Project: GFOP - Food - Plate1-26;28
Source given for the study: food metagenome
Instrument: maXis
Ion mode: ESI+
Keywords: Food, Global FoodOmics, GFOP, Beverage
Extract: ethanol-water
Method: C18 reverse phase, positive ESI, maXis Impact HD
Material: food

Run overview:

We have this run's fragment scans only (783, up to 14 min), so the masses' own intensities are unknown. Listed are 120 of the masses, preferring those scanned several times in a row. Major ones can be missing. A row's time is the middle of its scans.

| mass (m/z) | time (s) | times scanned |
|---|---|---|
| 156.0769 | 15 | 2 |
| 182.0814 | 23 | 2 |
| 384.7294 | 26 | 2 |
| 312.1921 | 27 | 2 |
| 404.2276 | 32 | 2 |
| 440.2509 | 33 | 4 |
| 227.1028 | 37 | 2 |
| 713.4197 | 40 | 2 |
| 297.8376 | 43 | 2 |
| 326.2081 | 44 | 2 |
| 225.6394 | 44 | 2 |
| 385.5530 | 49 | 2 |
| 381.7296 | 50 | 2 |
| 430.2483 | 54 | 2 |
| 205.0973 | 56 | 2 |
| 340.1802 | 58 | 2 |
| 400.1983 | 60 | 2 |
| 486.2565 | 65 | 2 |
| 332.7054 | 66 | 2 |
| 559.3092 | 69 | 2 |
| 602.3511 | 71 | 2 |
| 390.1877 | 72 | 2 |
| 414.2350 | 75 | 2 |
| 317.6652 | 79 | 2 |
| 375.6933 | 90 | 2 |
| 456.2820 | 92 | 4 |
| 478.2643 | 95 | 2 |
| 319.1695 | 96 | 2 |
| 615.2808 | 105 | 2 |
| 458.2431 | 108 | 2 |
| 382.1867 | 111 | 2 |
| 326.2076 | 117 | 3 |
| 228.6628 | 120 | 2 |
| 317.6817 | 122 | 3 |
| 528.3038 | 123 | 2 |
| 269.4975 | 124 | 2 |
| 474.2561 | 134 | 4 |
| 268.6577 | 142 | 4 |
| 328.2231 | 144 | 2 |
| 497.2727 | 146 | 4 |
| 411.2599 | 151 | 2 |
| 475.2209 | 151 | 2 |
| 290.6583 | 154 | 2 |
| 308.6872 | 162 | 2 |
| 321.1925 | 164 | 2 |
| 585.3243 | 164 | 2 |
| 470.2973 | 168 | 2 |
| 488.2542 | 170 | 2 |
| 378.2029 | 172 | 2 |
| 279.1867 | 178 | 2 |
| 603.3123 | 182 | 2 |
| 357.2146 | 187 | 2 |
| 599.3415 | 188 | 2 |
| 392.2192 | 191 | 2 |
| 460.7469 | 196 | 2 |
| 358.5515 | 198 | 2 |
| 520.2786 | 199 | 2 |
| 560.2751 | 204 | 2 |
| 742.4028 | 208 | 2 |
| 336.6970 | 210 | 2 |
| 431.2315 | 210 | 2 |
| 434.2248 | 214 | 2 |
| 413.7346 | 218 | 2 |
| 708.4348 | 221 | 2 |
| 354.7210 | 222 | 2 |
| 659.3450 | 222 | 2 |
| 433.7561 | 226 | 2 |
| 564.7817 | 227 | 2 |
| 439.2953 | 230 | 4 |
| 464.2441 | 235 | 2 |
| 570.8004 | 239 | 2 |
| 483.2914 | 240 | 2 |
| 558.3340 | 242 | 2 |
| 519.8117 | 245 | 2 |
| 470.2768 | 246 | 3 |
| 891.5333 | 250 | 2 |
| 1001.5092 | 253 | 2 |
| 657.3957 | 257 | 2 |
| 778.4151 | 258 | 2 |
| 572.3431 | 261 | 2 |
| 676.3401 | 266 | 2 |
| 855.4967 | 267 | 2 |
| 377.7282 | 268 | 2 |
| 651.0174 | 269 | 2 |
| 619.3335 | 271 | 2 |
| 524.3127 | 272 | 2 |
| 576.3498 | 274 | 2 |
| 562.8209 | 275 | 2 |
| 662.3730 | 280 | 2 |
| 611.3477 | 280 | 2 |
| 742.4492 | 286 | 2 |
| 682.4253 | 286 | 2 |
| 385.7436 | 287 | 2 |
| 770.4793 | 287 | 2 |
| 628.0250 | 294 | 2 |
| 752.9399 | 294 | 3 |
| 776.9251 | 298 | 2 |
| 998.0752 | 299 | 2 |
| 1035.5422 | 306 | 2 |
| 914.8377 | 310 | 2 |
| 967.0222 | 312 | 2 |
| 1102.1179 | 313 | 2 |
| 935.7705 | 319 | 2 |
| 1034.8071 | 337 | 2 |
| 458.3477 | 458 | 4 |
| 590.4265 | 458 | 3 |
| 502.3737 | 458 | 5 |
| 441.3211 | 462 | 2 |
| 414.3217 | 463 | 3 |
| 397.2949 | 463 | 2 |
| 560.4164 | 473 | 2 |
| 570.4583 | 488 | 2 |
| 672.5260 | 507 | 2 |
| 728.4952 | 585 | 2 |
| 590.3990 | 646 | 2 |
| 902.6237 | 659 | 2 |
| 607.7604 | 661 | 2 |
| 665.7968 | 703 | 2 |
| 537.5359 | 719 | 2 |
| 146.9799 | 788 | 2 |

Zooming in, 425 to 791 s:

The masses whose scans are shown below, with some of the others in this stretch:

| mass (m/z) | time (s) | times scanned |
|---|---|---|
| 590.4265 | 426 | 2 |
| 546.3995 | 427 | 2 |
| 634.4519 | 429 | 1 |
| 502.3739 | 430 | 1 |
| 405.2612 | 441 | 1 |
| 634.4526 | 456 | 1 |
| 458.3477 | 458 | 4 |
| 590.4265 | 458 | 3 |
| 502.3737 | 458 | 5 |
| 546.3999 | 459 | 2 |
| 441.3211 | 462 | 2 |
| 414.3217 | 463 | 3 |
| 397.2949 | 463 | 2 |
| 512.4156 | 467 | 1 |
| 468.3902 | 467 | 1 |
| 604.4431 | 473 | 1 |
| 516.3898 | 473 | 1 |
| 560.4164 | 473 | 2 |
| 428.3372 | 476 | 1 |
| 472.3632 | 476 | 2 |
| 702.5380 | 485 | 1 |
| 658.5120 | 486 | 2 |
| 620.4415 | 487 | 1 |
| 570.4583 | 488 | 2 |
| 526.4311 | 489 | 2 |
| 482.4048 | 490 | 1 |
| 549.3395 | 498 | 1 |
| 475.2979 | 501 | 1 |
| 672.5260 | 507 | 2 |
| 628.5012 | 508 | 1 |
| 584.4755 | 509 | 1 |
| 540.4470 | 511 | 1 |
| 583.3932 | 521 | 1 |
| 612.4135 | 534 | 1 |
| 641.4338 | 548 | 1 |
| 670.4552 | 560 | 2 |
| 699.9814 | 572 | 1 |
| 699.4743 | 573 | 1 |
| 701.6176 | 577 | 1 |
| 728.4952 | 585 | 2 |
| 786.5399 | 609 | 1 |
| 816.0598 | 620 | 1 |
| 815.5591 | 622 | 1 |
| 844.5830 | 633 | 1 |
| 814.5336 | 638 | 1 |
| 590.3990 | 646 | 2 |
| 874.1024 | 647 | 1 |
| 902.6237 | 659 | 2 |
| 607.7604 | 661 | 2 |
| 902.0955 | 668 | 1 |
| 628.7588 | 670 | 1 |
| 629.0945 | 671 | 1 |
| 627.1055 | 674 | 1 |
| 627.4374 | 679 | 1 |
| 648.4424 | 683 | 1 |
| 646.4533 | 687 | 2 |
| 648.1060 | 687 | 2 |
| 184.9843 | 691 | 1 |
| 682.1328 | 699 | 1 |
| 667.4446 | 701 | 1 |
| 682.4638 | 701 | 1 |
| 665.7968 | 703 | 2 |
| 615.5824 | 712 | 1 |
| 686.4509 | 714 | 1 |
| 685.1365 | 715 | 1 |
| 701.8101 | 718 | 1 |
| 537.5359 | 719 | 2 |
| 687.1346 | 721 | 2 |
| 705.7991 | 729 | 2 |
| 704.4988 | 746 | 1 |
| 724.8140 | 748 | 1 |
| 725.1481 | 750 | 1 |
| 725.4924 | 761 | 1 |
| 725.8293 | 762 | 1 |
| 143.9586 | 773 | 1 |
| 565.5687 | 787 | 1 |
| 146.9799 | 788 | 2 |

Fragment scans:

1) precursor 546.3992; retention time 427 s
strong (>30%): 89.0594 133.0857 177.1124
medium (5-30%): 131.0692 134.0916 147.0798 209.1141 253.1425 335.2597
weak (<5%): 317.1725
C29H56NO8+; most likely C29H52O8 as [M+NH4]+. No structure assigned. (p = 0.96). Class: Benzene and substituted derivatives.
Ranked candidates for C29H52O8 [M+NH4]+:
  CCCCCCC(C)(C)c1ccc(OCCOCCOCCOCCOCCOCCOCCO)cc1: 0.31
  CCCCCCCCCc1ccc(OCCOCCOCCOCCOCCOCCOCCO)cc1: 0.23
  other: 0.46
Assigned peaks:
  131.0692 C6H11O3+
  147.0798 C10H11O+
  253.1425 C14H21O4+

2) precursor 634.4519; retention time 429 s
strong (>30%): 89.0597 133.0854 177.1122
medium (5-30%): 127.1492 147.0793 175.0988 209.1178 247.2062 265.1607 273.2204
[M+NH4]+ of C33H60O10; best candidate, uncertain: Nonoxynol-9, CCCCCCCCCc1ccc(OCCOCCOCCOCCOCCOCCOCCOCCOCCO)cc1. (p = 0.52).
Ranked candidates for C33H60O10 [M+NH4]+:
  Nonoxynol-9, CCCCCCCCCc1ccc(OCCOCCOCCOCCOCCOCCOCCOCCOCCO)cc1: 0.52
  CCC(C)CCC(CC)c1ccc(OCCOCCOCCOCCOCCOCCOCCOCCOCCO)cc1: 0.04
  other: 0.44
Assigned peaks:
  89.0597 C4H9O2+
  133.0854 C6H13O3+
  177.1122 C8H17O4+
  209.1178 C12H17O3+
  247.2062 C17H27O+
  273.2204 C19H29O+

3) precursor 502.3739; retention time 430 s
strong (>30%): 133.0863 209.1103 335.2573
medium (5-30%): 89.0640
The ion is C27H52NO7+. Some main peaks are unassigned, so the spectrum may be mixed.

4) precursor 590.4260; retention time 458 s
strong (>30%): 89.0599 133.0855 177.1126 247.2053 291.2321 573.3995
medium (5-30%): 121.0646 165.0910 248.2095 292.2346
[M+NH4]+ of C31H56O9; a weak lead is CCCCCCCCCc1ccc(OCCOCCOCCOCCOCCOCCOCCOCCO)cc1 or something close to it. (p = 0.52). Class: Benzene and substituted derivatives.
Ranked candidates for C31H56O9 [M+NH4]+:
  CCCCCCC(C)(C)c1ccc(OCCOCCOCCOCCOCCOCCOCCOCCO)cc1: 0.19
  CCCCCCCCCc1ccc(OCCOCCOCCOCCOCCOCCOCCOCCO)cc1: 0.19
  other: 0.62
Assigned peaks:
  121.0646 C8H9O+
  165.0910 C10H13O2+
  247.2053 C17H27O+
  291.2321 C19H31O2+
  573.3995 C31H57O9+ (NH3 lost)

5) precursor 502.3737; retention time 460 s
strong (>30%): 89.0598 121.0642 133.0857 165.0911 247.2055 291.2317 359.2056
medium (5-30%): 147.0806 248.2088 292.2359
[M+NH4]+ of C27H48O7; a weak lead is CCCCCCCCCc1ccc(OCCOCCOCCOCCOCCOCCO)cc1 or something close to it. (p = 0.51). Class: Benzene and substituted derivatives.
Ranked candidates for C27H48O7 [M+NH4]+:
  CCCCCCCCCc1ccc(OCCOCCOCCOCCOCCOCCO)cc1: 0.37
  CCCCCCC(C)(C)c1ccc(OCCOCCOCCOCCOCCOCCO)cc1: 0.29
  CCC(C)CCC(CC)c1ccc(OCCOCCOCCOCCOCCOCCO)cc1: 0.04
  other: 0.30
Assigned peaks:
  121.0642 C8H9O+
  147.0806 C10H11O+
  165.0911 C10H13O2+
  247.2055 C17H27O+
  359.2056 C18H31O7+

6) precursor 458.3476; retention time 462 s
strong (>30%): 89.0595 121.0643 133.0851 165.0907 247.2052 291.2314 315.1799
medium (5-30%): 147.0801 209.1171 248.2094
[M+NH4]+ of C25H44O6; a weak lead is CCCCCCC(C)(C)c1ccc(OCCOCCOCCOCCOCCO)cc1 or something close to it. (p = 0.52). Class: Benzene and substituted derivatives.
Ranked candidates for C25H44O6 [M+NH4]+:
  CCCCCCC(C)(C)c1ccc(OCCOCCOCCOCCOCCO)cc1: 0.43
  CCCCCCCCCc1ccc(OCCOCCOCCOCCOCCO)cc1: 0.11
  CCCCCC(C)(CC)c1ccc(OCCOCCOCCOCCOCCO)cc1: 0.04
  CCC(C)CCC(CC)c1ccc(OCCOCCOCCOCCOCCO)cc1: 0.04
  other: 0.38
Assigned peaks:
  121.0643 C8H9O+
  147.0801 C10H11O+
  165.0907 C10H13O2+
  209.1171 C12H17O3+
  247.2052 C17H27O+
  315.1799 C16H27O6+

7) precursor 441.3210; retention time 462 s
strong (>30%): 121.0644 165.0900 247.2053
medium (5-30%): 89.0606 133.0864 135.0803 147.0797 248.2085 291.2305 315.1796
Comes out with scan 6, and the two masses fit one molecule, C25H44O6, as [M+NH4]+ there and [M+H]+ here. From this scan alone: [M+H]+ of C25H44O6; a weak lead is CCCCCCCCCc1ccc(OCCOCCOCCOCCOCCO)cc1 or something close to it. (p = 0.52). Class: Phenol ethers.
Ranked candidates for C25H44O6 [M+H]+:
  CCCCCCCCCc1ccc(OCCOCCOCCOCCOCCO)cc1: 0.21
  CCCCCCC(C)(C)c1ccc(OCCOCCOCCOCCOCCO)cc1: 0.09
  CCC(C)CCC(CC)c1ccc(OCCOCCOCCOCCOCCO)cc1: 0.04
  other: 0.66
Assigned peaks:
  121.0644 C8H9O+
  135.0803 C9H11O+
  147.0797 C10H11O+
  165.0900 C10H13O2+
  247.2053 C17H27O+
  291.2305 C19H31O2+
  315.1796 C16H27O6+

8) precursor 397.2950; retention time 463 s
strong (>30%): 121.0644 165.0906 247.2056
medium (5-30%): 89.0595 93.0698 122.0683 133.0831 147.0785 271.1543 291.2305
C23H41O5+; most likely C23H40O5 as [M+H]+. No structure assigned. This scan alone may not settle the call. (p = 0.92).
Ranked candidates for C23H40O5 [M+H]+:
  CCCCCCC(C)(C)c1ccc(OCCOCCOCCOCCO)cc1: 0.23
  nonoxynol 4, CCCCCCCCCc1ccc(OCCOCCOCCOCCO)cc1: 0.17
  other: 0.60
Assigned peaks:
  93.0698 C7H9+
  121.0644 C8H9O+
  165.0906 C10H13O2+
  247.2056 C17H27O+
  271.1543 C14H23O5+
  291.2305 C19H31O2+

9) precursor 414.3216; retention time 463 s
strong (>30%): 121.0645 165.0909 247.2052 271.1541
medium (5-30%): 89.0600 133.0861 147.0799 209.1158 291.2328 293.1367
Elutes with scan 8, and together they fit one molecule, C23H40O5, as [M+H]+ there and [M+NH4]+ here. The ion is then C23H44NO5+.
Assigned peaks:
  121.0645 C8H9O+
  147.0799 C10H11O+
  165.0909 C10H13O2+
  271.1541 C14H23O5+

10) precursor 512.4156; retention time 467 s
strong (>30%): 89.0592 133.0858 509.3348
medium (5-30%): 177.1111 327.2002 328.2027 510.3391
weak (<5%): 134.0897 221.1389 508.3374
C26H58NO8+; most likely C26H54O8 as [M+NH4]+. No structure assigned. Some main peaks are unassigned, so the spectrum may be mixed.

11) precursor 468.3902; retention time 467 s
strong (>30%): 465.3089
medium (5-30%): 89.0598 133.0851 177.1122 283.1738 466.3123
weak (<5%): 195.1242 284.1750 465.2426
C24H54NO7+; most likely C24H50O7 as [M+NH4]+. No structure assigned. Some main peaks are unassigned, so the spectrum may be mixed.

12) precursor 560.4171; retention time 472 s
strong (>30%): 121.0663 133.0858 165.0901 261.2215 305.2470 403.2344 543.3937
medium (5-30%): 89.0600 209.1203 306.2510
Fragments with one fitting formula: 133.0858 C6H13O3+, 89.0600 C4H9O2+.

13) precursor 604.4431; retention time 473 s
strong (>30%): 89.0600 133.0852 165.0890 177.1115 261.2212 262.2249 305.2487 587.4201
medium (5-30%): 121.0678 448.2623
C32H62NO9+; most likely C32H58O9 as [M+NH4]+. No structure assigned. (p = 0.90).
Ranked candidates for C32H58O9 [M+NH4]+:
  CCCCCCCCCCc1ccc(OCCOCCOCCOCCOCCOCCOCCOCCO)cc1 (in silico): 0.07
  CCCCCCCC(C)(C)c1ccc(OCCOCCOCCOCCOCCOCCOCCOCCO)cc1 (in silico): 0.04
  other: 0.89
Assigned peaks:
  261.2212 C18H29O+

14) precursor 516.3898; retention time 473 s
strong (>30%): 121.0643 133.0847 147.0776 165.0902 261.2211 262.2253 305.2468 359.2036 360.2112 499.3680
C28H54NO7+; most likely C28H50O7 as [M+NH4]+. No structure assigned.

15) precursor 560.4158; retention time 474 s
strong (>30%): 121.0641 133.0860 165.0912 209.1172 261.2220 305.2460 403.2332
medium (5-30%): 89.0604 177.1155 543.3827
The ion is C30H58NO8+. (p = 0.96).
Assigned peaks:
  121.0641 C8H9O+
  165.0912 C10H13O2+
  177.1155 C11H15NO+•
  209.1172 C12H17O3+
  261.2220 C18H29O+
  305.2460 C20H33O2+
  403.2332 C20H35O8+

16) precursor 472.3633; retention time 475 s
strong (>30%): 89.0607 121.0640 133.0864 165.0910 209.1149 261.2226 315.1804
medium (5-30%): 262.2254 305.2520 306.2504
The ion is C26H50NO6+. This scan alone may not settle the call.

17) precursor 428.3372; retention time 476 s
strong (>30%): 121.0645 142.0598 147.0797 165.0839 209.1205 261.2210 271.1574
The ion is C24H46NO5+. This scan alone may not settle the call. Some main peaks are unassigned, so the spectrum may be mixed.

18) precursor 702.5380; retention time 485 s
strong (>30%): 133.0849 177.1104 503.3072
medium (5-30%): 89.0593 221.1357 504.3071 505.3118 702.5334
C35H76NO12+; most likely C35H72O12 as [M+NH4]+. No structure assigned. This scan alone may not settle the call. (p = 0.71).
Ranked candidates for C35H72O12 [M+NH4]+:
  CCCCCCCCCCCCCOCCOCCOCCOCCOCCOCCOCCOCCOCCOCCOCCO: 0.13
  CC(C)CCCCCCCCCCOCCOCCOCCOCCOCCOCCOCCOCCOCCOCCOCCO: 0.04
  other: 0.83
Assigned peaks:
  89.0593 C4H9O2+
  133.0849 C6H13O3+
  503.3072 C22H47O12+
  702.5334 C35H76NO12+ precursor

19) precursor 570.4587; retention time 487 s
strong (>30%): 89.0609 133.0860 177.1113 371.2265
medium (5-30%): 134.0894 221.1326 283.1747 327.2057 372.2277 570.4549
C29H64NO9+; most likely C29H60O9 as [M+NH4]+. No structure assigned. (p = 0.94). Class: Organooxygen compounds.
Ranked candidates for C29H60O9 [M+NH4]+:
  CCCCCCCCCCCC(C)OCCOCCOCCOCCOCCOCCOCCOCCO: 0.26
  CCCCCCCCCCCCCOCCOCCOCCOCCOCCOCCOCCOCCO: 0.14
  CCCCCCCCCCC(CC)OCCOCCOCCOCCOCCOCCOCCOCCO (in silico): 0.04
  CCCCCCC(CCCCCC)OCCOCCOCCOCCOCCOCCOCCOCCO (in silico): 0.03
  other: 0.53
Assigned peaks:
  133.0860 C6H13O3+
  177.1113 C8H17O4+
  221.1326 C17H17+
  283.1747 C12H27O7+
  371.2265 C16H35O9+
  570.4549 C29H64NO9+ precursor

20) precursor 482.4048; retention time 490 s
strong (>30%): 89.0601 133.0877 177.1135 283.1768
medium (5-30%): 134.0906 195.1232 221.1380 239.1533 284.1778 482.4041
The ion is C25H56NO7+. This scan alone may not settle the call.

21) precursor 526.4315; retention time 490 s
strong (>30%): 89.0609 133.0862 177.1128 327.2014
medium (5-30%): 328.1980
C27H60NO8+; most likely C27H56O8 as [M+NH4]+. No structure assigned. (p = 0.97).
Ranked candidates for C27H56O8 [M+NH4]+:
  CCCCCCCCCCCCCOCCOCCOCCOCCOCCOCCOCCO: 0.19
  CCCCCCCCCCCC(C)OCCOCCOCCOCCOCCOCCOCCO (in silico): 0.10
  other: 0.71
Assigned peaks:
  327.2014 C14H31O8+

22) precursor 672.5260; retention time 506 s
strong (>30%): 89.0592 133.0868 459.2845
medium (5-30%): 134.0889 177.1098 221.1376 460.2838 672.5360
The ion is C34H74NO11+. This scan alone may not settle the call.

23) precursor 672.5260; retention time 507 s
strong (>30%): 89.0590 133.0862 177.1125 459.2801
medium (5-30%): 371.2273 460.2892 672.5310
C34H74NO11+; most likely C34H70O11 as [M+NH4]+. No structure assigned. (p = 0.90). Class: Organooxygen compounds.
Ranked candidates for C34H70O11 [M+NH4]+:
  CCCCCCCCCCCCCCOCCOCCOCCOCCOCCOCCOCCOCCOCCOCCO: 0.28
  CCCCCCCCCCCCC(C)OCCOCCOCCOCCOCCOCCOCCOCCOCCOCCO (in silico): 0.05
  other: 0.67
Assigned peaks:
  89.0590 C4H9O2+
  133.0862 C6H13O3+
  177.1125 C8H17O4+
  371.2273 C16H35O9+
  459.2801 C20H43O11+
  672.5310 C34H74NO11+ precursor

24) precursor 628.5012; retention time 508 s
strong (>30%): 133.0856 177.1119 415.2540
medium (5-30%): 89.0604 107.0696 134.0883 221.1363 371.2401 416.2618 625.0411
C32H70NO10+; most likely C32H66O10 as [M+NH4]+. No structure assigned. (p = 0.75). Class: Organooxygen compounds.
Ranked candidates for C32H66O10 [M+NH4]+:
  CCCCCCCCCCCCCCOCCOCCOCCOCCOCCOCCOCCOCCOCCO: 0.28
  CCCCCCCCCCCCC(C)OCCOCCOCCOCCOCCOCCOCCOCCOCCO (in silico): 0.04
  other: 0.68
Assigned peaks:
  89.0604 C4H9O2+
  107.0696 C4H11O3+
  133.0856 C6H13O3+
  177.1119 C8H17O4+
  415.2540 C18H39O10+

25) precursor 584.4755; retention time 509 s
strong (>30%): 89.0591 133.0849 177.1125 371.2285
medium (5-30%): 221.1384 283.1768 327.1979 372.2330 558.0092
Tentative composition C30H66NO9+. (p = 0.66). Class: Organooxygen compounds.
Ranked candidates for C30H62O9 [M+NH4]+:
  CCCCCCCCCCCCCCOCCOCCOCCOCCOCCOCCOCCOCCO: 0.47
  other: 0.53
Assigned peaks:
  89.0591 C4H9O2+
  133.0849 C6H13O3+
  177.1125 C8H17O4+
  221.1384 C10H21O5+
  371.2285 C16H35O9+

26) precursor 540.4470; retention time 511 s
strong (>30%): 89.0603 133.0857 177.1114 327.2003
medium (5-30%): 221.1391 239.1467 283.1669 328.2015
[M+NH4]+ of C28H58O8; a weak lead is CCCCCCCCCCCCCCOCCOCCOCCOCCOCCOCCOCCO or something close to it. (p = 0.58).
Assigned peaks:
  327.2003 C14H31O8+

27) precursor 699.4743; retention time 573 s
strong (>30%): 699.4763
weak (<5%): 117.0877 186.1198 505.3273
Tentative composition C39H70O8P+. What was isolated is the M+2 isotope of that ion.

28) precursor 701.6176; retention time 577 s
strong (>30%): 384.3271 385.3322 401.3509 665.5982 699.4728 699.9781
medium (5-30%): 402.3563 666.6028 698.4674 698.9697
Tentative composition C44H81N2O4+. (p = 0.67).
Ranked candidates for C44H80N2O4 [M+H]+:
  CCCCCCC(O)CCCCCCCCCCC(=O)NCc1cccc(CNC(=O)CCCCCCCCCCC(O)CCCCCC)c1: 0.28
  CCCCCCC(O)CCCCCCCCCCC(=O)NCc1ccc(CNC(=O)CCCCCCCCCCC(O)CCCCCC)cc1: 0.17
  CCCCCCCC(O)CCCCCCCCCC(=O)NCc1cccc(CNC(=O)CCCCCCCCCC(O)CCCCCCC)c1: 0.03
  other: 0.52
Assigned peaks:
  384.3271 C26H42NO+
  385.3322 C23H45O4+
  401.3509 C26H45N2O+
  665.5982 C44H77N2O2+ (2 H2O lost)
  666.6028 C44H78N2O2+•

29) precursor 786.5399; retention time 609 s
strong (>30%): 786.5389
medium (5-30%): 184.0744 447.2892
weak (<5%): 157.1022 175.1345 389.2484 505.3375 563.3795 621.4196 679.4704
Tentative composition C46H77NO7P+. This scan alone may not settle the call.

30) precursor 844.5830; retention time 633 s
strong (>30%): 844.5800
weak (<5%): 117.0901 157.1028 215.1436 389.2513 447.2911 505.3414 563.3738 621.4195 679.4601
Tentative composition C49H83NO8P+. This scan alone may not settle the call.

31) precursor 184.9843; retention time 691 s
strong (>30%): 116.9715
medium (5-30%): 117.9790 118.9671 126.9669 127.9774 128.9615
Reads as inorganic or metal-containing ion. (p = 0.80)

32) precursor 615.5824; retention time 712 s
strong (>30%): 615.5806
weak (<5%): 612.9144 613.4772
The ion is C38H76N2NaO2+. This ion alone may not settle the call.

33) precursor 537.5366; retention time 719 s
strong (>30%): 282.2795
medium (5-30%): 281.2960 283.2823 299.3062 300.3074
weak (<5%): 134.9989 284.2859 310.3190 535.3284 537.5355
[M+H]+ of C34H68N2O2; a weak lead is N-[2-(hexadecanoylamino)ethyl]hexadecanamide, CCCCCCCCCCCCCCCC(=O)NCCNC(=O)CCCCCCCCCCCCCCC or something close to it. (p = 0.68). Class: Fatty Acyls.
Assigned peaks:
  281.2960 C18H37N2+
  282.2795 C18H36NO+
  299.3062 C18H39N2O+
  537.5355 C34H69N2O2+ precursor

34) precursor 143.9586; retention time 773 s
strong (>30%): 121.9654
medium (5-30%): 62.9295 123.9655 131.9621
Reads as inorganic or metal-containing ion. (p = 0.80)

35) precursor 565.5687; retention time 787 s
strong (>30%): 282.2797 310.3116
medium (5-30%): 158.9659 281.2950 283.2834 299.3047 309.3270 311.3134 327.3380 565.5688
The ion is C36H73N2O2+. (p = 1.00). Class: Fatty Acyls.
Assigned peaks:
  281.2950 C18H37N2+
  282.2797 C18H36NO+
  299.3047 C18H39N2O+
  309.3270 C20H41N2+
  327.3380 C20H43N2O+
  565.5688 C36H73N2O2+ precursor

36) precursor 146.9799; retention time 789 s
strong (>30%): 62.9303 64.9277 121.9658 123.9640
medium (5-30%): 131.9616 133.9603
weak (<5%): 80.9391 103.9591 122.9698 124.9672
Reads as inorganic or metal-containing ion. (p = 0.80)

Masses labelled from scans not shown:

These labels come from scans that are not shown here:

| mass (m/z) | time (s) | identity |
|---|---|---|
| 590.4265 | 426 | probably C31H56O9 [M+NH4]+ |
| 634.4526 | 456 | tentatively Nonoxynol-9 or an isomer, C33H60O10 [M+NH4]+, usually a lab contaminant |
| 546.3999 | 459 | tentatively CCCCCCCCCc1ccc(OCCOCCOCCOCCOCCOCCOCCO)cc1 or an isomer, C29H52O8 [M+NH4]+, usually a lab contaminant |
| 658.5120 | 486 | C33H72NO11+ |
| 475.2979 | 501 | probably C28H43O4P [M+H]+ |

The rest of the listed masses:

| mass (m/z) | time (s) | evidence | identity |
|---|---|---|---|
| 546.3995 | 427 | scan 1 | probably C29H52O8 [M+NH4]+ |
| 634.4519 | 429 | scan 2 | tentatively Nonoxynol-9, C33H60O10 [M+NH4]+, usually a lab contaminant |
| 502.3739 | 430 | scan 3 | probably C27H52NO7+ (the spectrum may be mixed) |
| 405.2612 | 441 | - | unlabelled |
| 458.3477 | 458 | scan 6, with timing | tentatively CCCCCCC(C)(C)c1ccc(OCCOCCOCCOCCOCCO)cc1 or an isomer, C25H44O6 [M+NH4]+, usually a lab contaminant, though it may just be [M+NH4]+ of the molecule that gives 441.3211 (tentatively CCCCCCCCCc1ccc(OCCOCCOCCOCCOCCO)cc1 or an isomer), usually a lab contaminant |
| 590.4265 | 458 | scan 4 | tentatively CCCCCCCCCc1ccc(OCCOCCOCCOCCOCCOCCOCCOCCO)cc1 or an isomer, C31H56O9 [M+NH4]+, usually a lab contaminant |
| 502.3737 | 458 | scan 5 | tentatively CCCCCCCCCc1ccc(OCCOCCOCCOCCOCCOCCO)cc1 or an isomer, C27H48O7 [M+NH4]+, usually a lab contaminant |
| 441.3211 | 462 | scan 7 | tentatively CCCCCCCCCc1ccc(OCCOCCOCCOCCOCCO)cc1 or an isomer, C25H44O6 [M+H]+, usually a lab contaminant |
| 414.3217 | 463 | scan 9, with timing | probably [M+NH4]+ of the molecule that gives 397.2949 (C23H40O5) |
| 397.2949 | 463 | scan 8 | probably C23H40O5 [M+H]+ |
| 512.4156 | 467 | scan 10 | probably C26H54O8 [M+NH4]+ (the spectrum may be mixed) |
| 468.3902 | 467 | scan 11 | probably C24H50O7 [M+NH4]+ (the spectrum may be mixed) |
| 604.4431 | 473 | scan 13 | probably C32H58O9 [M+NH4]+, in a PEG-type series, so probably a contaminant |
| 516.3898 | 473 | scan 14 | probably C28H50O7 [M+NH4]+, in a PEG-type series, so probably a contaminant |
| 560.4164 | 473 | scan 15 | C30H58NO8+, in a PEG-type series, so probably a contaminant |
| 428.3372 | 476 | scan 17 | probably C24H46NO5+ (the spectrum may be mixed), in a PEG-type series, so probably a contaminant |
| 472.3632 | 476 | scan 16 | probably C26H50NO6+, in a PEG-type series, so probably a contaminant |
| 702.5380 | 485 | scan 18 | probably C35H72O12 [M+NH4]+ |
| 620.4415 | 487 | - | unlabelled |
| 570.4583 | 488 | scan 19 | probably C29H60O9 [M+NH4]+ |
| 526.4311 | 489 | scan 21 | probably C27H56O8 [M+NH4]+ |
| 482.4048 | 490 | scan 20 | probably C25H56NO7+ |
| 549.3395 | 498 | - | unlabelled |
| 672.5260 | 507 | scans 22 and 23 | probably C34H70O11 [M+NH4]+ |
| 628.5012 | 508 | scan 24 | probably C32H66O10 [M+NH4]+ |
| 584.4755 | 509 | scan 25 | tentatively C30H66NO9+ |
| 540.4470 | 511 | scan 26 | tentatively CCCCCCCCCCCCCCOCCOCCOCCOCCOCCOCCOCCO or an isomer, C28H58O8 [M+NH4]+, usually a lab contaminant |
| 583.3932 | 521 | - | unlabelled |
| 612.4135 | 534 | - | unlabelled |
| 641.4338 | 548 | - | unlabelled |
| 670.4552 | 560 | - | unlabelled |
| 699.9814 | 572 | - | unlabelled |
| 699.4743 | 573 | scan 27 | perhaps an isotope peak of C39H70O8P+ |
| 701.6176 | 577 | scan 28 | tentatively C44H81N2O4+ |
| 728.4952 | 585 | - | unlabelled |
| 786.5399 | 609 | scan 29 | tentatively C46H77NO7P+ |
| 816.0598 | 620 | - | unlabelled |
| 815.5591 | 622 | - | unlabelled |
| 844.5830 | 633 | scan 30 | tentatively C49H83NO8P+ |
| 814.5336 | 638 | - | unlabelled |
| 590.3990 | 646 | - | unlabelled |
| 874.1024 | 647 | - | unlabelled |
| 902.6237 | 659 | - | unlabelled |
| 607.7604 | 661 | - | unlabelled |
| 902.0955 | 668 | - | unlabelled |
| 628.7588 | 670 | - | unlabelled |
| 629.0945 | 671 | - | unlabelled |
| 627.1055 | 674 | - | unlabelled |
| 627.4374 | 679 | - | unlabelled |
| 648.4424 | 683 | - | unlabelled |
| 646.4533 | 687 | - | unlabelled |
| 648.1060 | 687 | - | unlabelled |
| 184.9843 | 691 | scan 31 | probably an inorganic or metal-containing ion |
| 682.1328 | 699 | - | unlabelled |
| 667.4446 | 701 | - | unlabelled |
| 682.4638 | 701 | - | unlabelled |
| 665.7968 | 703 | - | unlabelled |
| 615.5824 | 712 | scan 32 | probably C38H76N2NaO2+ |
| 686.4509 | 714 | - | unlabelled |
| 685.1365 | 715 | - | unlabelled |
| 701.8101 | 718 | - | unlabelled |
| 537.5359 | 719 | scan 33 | tentatively N-[2-(hexadecanoylamino)ethyl]hexadecanamide or an isomer, C34H68N2O2 [M+H]+, usually a lab contaminant |
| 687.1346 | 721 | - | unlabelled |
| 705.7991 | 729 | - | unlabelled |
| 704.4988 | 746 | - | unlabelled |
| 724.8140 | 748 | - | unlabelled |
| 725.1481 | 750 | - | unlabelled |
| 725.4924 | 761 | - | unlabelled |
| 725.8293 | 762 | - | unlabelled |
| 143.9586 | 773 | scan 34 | probably an inorganic or metal-containing ion |
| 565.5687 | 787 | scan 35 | C36H73N2O2+ |
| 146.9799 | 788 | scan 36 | probably an inorganic or metal-containing ion |

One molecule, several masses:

- At 463 s, 2 masses probably come from one molecule, C23H40O5: 397.2949 [M+H]+ and 414.3217 [M+NH4]+.